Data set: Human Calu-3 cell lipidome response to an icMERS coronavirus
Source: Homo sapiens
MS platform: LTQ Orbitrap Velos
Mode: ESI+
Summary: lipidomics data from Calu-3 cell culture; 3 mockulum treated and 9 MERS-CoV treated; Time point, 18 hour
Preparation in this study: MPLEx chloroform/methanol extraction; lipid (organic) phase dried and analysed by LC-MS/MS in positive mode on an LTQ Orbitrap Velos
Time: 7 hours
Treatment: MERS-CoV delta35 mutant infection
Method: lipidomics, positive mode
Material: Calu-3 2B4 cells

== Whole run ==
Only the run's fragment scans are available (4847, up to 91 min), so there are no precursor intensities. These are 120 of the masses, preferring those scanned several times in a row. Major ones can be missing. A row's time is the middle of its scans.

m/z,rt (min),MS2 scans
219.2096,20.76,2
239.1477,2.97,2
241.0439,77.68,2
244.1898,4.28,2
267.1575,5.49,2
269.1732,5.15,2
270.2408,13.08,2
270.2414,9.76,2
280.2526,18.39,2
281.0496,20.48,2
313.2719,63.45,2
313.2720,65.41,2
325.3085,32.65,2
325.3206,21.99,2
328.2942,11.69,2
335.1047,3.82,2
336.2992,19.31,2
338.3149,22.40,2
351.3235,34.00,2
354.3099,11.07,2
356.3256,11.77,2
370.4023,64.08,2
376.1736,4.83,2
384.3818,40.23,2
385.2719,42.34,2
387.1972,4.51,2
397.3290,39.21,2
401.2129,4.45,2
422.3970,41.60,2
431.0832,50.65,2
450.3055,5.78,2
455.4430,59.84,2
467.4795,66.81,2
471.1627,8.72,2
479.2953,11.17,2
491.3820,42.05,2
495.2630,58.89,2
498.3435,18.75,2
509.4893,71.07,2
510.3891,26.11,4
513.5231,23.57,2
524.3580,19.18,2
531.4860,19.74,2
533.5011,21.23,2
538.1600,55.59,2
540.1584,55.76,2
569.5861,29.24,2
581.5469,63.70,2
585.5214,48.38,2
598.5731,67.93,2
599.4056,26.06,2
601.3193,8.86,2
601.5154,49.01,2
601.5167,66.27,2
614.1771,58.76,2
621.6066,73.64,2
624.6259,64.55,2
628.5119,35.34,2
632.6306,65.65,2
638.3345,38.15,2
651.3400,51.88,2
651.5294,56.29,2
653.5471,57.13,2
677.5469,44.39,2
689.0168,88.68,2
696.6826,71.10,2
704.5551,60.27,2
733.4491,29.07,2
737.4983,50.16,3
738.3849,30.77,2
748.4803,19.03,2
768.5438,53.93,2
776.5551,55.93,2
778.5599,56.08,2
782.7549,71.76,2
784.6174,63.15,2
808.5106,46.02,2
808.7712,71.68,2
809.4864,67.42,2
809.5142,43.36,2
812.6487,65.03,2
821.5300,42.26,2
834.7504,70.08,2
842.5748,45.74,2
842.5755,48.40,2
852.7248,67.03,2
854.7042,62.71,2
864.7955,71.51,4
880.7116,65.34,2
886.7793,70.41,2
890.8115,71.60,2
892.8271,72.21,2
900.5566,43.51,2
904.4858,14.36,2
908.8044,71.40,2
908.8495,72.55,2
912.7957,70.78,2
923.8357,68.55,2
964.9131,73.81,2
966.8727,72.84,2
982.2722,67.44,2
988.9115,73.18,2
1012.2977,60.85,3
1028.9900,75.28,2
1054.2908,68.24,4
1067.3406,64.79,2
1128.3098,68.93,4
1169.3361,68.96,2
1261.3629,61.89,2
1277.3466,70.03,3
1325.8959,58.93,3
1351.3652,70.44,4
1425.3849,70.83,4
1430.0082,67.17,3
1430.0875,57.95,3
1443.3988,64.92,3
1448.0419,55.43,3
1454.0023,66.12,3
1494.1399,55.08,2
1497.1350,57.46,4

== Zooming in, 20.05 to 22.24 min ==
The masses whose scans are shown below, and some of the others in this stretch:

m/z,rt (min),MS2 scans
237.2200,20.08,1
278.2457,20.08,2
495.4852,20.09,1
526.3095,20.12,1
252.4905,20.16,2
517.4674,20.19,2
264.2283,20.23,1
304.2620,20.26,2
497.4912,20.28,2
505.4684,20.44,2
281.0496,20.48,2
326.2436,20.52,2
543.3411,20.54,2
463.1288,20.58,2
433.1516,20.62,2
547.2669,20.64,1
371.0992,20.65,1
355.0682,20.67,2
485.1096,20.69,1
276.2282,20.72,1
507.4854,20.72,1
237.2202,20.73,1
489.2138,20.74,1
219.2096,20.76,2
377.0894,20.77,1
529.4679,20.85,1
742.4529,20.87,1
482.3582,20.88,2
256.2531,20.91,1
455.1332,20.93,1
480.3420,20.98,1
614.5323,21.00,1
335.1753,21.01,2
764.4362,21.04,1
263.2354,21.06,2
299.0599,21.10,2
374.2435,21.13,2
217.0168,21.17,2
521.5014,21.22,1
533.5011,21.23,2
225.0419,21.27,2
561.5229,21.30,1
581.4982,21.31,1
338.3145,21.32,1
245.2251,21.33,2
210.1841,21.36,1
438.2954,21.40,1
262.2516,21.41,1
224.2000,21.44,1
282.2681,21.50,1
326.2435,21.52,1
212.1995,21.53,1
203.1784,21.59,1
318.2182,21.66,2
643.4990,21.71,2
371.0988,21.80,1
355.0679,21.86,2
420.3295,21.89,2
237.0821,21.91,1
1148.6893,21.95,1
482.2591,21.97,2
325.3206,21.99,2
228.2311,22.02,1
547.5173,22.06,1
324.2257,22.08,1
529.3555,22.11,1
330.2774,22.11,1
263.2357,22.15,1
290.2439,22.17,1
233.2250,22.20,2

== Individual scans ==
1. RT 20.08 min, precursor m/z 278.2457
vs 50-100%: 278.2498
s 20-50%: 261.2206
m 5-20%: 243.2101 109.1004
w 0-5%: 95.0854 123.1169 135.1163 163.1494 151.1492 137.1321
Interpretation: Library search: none. Tentative formulas, best first: C18H32NO+ 0.88. If right, neutral C18H31NO, [M+H]+. Precursor loses NH3 to 261.2206, H2O + NH3 to 243.2101. By mass alone: 137.1321 C10H17+, 135.1163 C10H15+, 109.1004 C8H13+.

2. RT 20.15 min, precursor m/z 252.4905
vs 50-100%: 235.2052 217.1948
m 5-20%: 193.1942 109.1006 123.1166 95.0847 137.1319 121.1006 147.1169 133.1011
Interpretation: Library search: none. No confident formula.

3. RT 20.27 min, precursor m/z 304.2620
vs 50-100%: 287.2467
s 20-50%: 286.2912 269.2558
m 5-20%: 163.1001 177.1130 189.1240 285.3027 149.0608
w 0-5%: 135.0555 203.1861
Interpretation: Ion formula probably C20H34NO+. Some main peaks are unassigned, so the spectrum may be mixed.

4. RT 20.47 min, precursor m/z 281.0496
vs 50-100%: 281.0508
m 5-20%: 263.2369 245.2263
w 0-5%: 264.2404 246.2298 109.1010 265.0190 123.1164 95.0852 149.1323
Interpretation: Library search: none. No confident formula.

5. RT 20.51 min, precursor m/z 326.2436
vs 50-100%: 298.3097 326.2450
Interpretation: The ion is C20H33NNaO+. This ion alone may not settle the call.

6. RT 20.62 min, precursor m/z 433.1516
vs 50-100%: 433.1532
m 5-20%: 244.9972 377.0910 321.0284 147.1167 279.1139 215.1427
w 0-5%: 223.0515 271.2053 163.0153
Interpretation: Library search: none. Tentative formulas, best first: C24H27NaO4P+ 0.13. Precursor loses C4H8 to 377.0910. By mass alone: 147.1167 C11H15+.

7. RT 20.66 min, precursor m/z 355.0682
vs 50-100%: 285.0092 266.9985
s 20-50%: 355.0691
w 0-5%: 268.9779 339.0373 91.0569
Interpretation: Reads as siloxane background ion. Estimated probability 0.95.

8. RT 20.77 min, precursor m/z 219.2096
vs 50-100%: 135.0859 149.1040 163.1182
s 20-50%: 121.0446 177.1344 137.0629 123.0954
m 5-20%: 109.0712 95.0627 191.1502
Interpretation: The ion is C16H27+. This scan alone may not settle the call. Some main peaks are unassigned, so the spectrum may be mixed.

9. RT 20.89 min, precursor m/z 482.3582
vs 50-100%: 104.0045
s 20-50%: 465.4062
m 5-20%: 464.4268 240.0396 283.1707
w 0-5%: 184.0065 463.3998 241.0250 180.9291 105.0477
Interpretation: The ion is C24H53NO6P+. This scan alone may not settle the call.

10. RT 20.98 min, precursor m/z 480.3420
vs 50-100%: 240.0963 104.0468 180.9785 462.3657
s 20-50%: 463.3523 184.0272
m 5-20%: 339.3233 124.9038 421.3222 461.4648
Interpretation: The ion is C24H51NO6P+. This scan alone may not settle the call.

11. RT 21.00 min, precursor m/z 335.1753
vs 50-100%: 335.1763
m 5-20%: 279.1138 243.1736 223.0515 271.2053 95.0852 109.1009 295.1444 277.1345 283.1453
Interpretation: Ion formula probably C20H28ClO2+. Estimated probability 0.53.

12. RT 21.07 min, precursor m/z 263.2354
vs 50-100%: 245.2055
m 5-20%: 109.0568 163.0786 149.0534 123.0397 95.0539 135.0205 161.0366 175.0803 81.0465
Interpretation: The ion is C18H31O+. This scan alone may not settle the call. Some main peaks are unassigned, so the spectrum may be mixed.

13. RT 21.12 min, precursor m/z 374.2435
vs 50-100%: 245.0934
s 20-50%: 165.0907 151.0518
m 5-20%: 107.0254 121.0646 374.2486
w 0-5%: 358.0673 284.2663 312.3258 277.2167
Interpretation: Likely formula C20H33ClO3 ([M+NH4]+, ion C20H37ClNO3+). Estimated probability 0.75.
Ranked candidates for C20H33ClO3 [M+NH4]+:
- 0.25 CC(C)(C)CC(C)(C)c1ccc(OCCOCCOCCCl)cc1
- 0.75 not listed

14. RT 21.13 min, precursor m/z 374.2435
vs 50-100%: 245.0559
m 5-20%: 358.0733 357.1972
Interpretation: Ion formula probably C20H37ClNO3+. This scan alone may not settle the call. Some main peaks are unassigned, so the spectrum may be mixed.

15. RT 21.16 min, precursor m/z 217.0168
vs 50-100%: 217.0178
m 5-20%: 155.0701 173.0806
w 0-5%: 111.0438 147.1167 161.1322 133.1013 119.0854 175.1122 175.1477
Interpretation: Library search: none. No confident formula. By mass alone: 111.0438 C6H7O2+.

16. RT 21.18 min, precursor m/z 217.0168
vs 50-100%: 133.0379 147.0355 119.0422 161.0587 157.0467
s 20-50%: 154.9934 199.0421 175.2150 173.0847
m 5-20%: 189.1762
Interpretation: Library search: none. No confident formula.

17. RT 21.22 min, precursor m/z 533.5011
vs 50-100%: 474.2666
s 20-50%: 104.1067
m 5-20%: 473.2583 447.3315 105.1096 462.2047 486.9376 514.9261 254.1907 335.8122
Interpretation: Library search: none. No confident formula. By mass alone: 104.1067 C5H14NO+. Possible markers: 104.1067 (choline).

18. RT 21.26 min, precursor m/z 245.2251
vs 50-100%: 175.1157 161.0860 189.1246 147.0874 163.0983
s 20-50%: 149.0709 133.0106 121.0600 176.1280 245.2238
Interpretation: Ion formula probably C18H29+. This ion alone may not settle the call. Some main peaks are unassigned, so the spectrum may be mixed.

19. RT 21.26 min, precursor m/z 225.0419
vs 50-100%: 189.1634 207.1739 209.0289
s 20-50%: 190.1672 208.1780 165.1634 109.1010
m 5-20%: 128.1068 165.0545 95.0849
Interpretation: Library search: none. No confident formula.

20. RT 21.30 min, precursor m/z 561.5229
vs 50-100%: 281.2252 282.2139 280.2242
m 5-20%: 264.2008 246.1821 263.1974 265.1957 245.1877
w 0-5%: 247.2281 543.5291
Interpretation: Ion formula probably C36H67N2O2+. The selected precursor is its M+2 isotope peak.

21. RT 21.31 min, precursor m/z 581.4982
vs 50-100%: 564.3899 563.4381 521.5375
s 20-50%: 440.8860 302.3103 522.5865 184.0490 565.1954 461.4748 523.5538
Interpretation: Ion formula probably C36H66N2NaO2+. This ion alone may not settle the call.

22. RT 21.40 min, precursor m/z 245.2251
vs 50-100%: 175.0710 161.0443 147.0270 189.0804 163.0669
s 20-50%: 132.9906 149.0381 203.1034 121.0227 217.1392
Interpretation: Ion formula probably C18H29+. This ion alone may not settle the call. Some main peaks are unassigned, so the spectrum may be mixed.

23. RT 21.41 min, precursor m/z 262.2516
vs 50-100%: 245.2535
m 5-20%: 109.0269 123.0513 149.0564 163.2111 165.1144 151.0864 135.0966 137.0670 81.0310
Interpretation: The ion is C18H32N+. This scan alone may not settle the call. Some main peaks are unassigned, so the spectrum may be mixed.

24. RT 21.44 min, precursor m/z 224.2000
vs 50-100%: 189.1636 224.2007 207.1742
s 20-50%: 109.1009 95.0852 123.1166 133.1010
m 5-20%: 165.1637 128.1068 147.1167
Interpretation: Peaks explained: 207.1742 C14H23O+, 189.1636 C14H21+, 109.1009 C8H13+, 95.0852 C7H11+. A weak lead: FA 14:2 amide, C14H25NO, [M+H]+. Estimated probability 0.75.

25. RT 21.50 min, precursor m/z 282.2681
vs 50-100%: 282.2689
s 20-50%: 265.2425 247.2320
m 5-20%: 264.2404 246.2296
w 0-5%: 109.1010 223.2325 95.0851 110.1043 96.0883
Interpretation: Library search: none. No confident formula. Precursor loses NH3 to 265.2425, H2O + NH3 to 247.2320.

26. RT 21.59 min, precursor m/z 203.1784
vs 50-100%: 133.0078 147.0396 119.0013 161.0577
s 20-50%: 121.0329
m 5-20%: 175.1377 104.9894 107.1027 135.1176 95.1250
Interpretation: The ion is C15H23+. This scan alone may not settle the call. Some main peaks are unassigned, so the spectrum may be mixed.

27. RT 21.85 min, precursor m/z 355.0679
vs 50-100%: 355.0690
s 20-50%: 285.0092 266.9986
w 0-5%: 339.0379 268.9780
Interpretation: Reads as siloxane background ion. Estimated probability 0.95.

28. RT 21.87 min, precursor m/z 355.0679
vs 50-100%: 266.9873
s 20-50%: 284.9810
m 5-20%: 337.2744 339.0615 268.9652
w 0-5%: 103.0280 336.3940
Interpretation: Reads as siloxane background ion. This scan alone may not settle the call. Estimated probability 0.93.

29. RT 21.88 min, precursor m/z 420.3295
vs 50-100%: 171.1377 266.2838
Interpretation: Fragment formulas: 266.2838 C18H36N+, 171.1377 C10H19O2+. Ion formula probably C22H46NO6+. Estimated probability 0.65.

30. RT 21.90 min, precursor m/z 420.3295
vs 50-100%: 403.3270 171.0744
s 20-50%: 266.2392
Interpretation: Ion formula probably C22H46NO6+. Estimated probability 0.51.

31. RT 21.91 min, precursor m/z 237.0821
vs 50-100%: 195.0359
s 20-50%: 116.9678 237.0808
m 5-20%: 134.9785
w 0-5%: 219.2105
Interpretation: Reads as inorganic or metal-containing ion. Estimated probability 0.93.

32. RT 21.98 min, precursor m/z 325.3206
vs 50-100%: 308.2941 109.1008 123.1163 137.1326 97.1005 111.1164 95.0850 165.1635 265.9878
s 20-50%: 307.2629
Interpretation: Ion formula probably C20H41N2O+. This scan alone may not settle the call. Estimated probability 0.78.

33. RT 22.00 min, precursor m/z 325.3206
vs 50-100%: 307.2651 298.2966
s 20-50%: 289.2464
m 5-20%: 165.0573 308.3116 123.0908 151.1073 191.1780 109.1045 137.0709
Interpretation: Ion formula probably C20H41N2O+. This scan alone may not settle the call. Some main peaks are unassigned, so the spectrum may be mixed.

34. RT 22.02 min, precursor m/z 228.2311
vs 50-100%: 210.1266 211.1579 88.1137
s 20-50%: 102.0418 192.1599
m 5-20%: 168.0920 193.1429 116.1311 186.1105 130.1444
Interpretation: Ion formula probably C14H30NO+. This scan alone may not settle the call. Some main peaks are unassigned, so the spectrum may be mixed.

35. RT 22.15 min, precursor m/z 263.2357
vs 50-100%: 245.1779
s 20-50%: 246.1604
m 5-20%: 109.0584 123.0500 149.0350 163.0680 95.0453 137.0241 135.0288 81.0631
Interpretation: Ion formula probably C18H31O+. This scan alone may not settle the call. Some main peaks are unassigned, so the spectrum may be mixed.

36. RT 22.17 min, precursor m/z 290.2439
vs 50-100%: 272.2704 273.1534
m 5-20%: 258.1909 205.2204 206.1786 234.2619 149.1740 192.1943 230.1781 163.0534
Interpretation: The ion is C17H33NNaO+. This ion alone may not settle the call. Some main peaks are unassigned, so the spectrum may be mixed.

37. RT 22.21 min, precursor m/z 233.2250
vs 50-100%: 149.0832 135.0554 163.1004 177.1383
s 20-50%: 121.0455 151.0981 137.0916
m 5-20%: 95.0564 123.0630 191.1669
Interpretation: The ion is C17H29+. This scan alone may not settle the call. Some main peaks are unassigned, so the spectrum may be mixed.

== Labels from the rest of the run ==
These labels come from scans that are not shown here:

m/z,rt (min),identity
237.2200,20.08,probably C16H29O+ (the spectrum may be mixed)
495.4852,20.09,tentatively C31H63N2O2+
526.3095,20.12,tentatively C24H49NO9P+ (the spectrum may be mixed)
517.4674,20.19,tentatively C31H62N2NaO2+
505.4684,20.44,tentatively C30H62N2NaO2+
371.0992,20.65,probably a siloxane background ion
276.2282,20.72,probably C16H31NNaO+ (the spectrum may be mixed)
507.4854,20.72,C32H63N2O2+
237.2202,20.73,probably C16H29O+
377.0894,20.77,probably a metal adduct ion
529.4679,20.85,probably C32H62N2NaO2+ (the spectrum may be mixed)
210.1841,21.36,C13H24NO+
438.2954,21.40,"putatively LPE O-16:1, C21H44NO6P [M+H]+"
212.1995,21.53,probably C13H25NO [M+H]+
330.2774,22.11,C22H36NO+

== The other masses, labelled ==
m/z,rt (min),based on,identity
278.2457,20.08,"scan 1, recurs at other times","no label (perhaps background, or a peak's tail)"
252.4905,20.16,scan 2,no label
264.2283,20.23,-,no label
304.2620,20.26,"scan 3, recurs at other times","tentatively C20H34NO+ (the spectrum may be mixed) (perhaps background, or a peak's tail)"
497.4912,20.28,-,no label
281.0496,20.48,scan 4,no label
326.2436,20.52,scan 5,probably C20H33NNaO+
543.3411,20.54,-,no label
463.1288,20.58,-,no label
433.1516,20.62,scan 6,no label
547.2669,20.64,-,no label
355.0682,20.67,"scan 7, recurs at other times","probably a siloxane background ion (perhaps background, or a peak's tail)"
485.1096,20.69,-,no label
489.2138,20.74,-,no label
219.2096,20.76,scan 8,probably C16H27+ (the spectrum may be mixed)
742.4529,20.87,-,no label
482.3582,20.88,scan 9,probably C24H53NO6P+
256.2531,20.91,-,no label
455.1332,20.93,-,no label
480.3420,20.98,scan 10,probably C24H51NO6P+
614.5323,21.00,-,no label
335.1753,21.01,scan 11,tentatively C20H28ClO2+
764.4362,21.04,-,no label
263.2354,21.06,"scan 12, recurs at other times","probably C18H31O+ (the spectrum may be mixed) (perhaps background, or a peak's tail)"
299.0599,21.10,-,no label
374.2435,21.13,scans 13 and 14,probably C20H33ClO3 [M+NH4]+
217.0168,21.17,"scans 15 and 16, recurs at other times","no label (perhaps background, or a peak's tail)"
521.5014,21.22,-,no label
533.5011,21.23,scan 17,no label
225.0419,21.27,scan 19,no label
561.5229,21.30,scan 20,perhaps an isotope peak of C36H67N2O2+
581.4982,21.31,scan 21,tentatively C36H66N2NaO2+
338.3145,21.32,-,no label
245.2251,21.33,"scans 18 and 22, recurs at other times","tentatively C18H29+ (the spectrum may be mixed) (perhaps background, or a peak's tail)"
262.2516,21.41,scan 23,probably C18H32N+ (the spectrum may be mixed)
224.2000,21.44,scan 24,"tentatively FA 14:2 amide, C14H25NO [M+H]+"
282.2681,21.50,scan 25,no label
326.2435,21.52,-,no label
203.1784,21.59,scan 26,probably C15H23+ (the spectrum may be mixed)
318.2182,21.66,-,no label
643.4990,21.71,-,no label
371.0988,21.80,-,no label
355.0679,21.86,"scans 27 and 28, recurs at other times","probably a siloxane background ion (perhaps background, or a peak's tail)"
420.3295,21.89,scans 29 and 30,tentatively C22H46NO6+
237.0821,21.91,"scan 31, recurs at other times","probably an inorganic or metal-containing ion (perhaps background, or a peak's tail)"
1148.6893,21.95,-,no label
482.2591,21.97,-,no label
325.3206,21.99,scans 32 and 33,tentatively C20H41N2O+
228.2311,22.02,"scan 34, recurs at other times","tentatively C14H30NO+ (the spectrum may be mixed) (perhaps background, or a peak's tail)"
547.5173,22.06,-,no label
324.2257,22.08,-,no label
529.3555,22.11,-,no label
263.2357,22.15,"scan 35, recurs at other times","tentatively C18H31O+ (the spectrum may be mixed) (perhaps background, or a peak's tail)"
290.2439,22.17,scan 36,probably C17H33NNaO+ (the spectrum may be mixed)
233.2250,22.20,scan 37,probably C17H29+ (the spectrum may be mixed)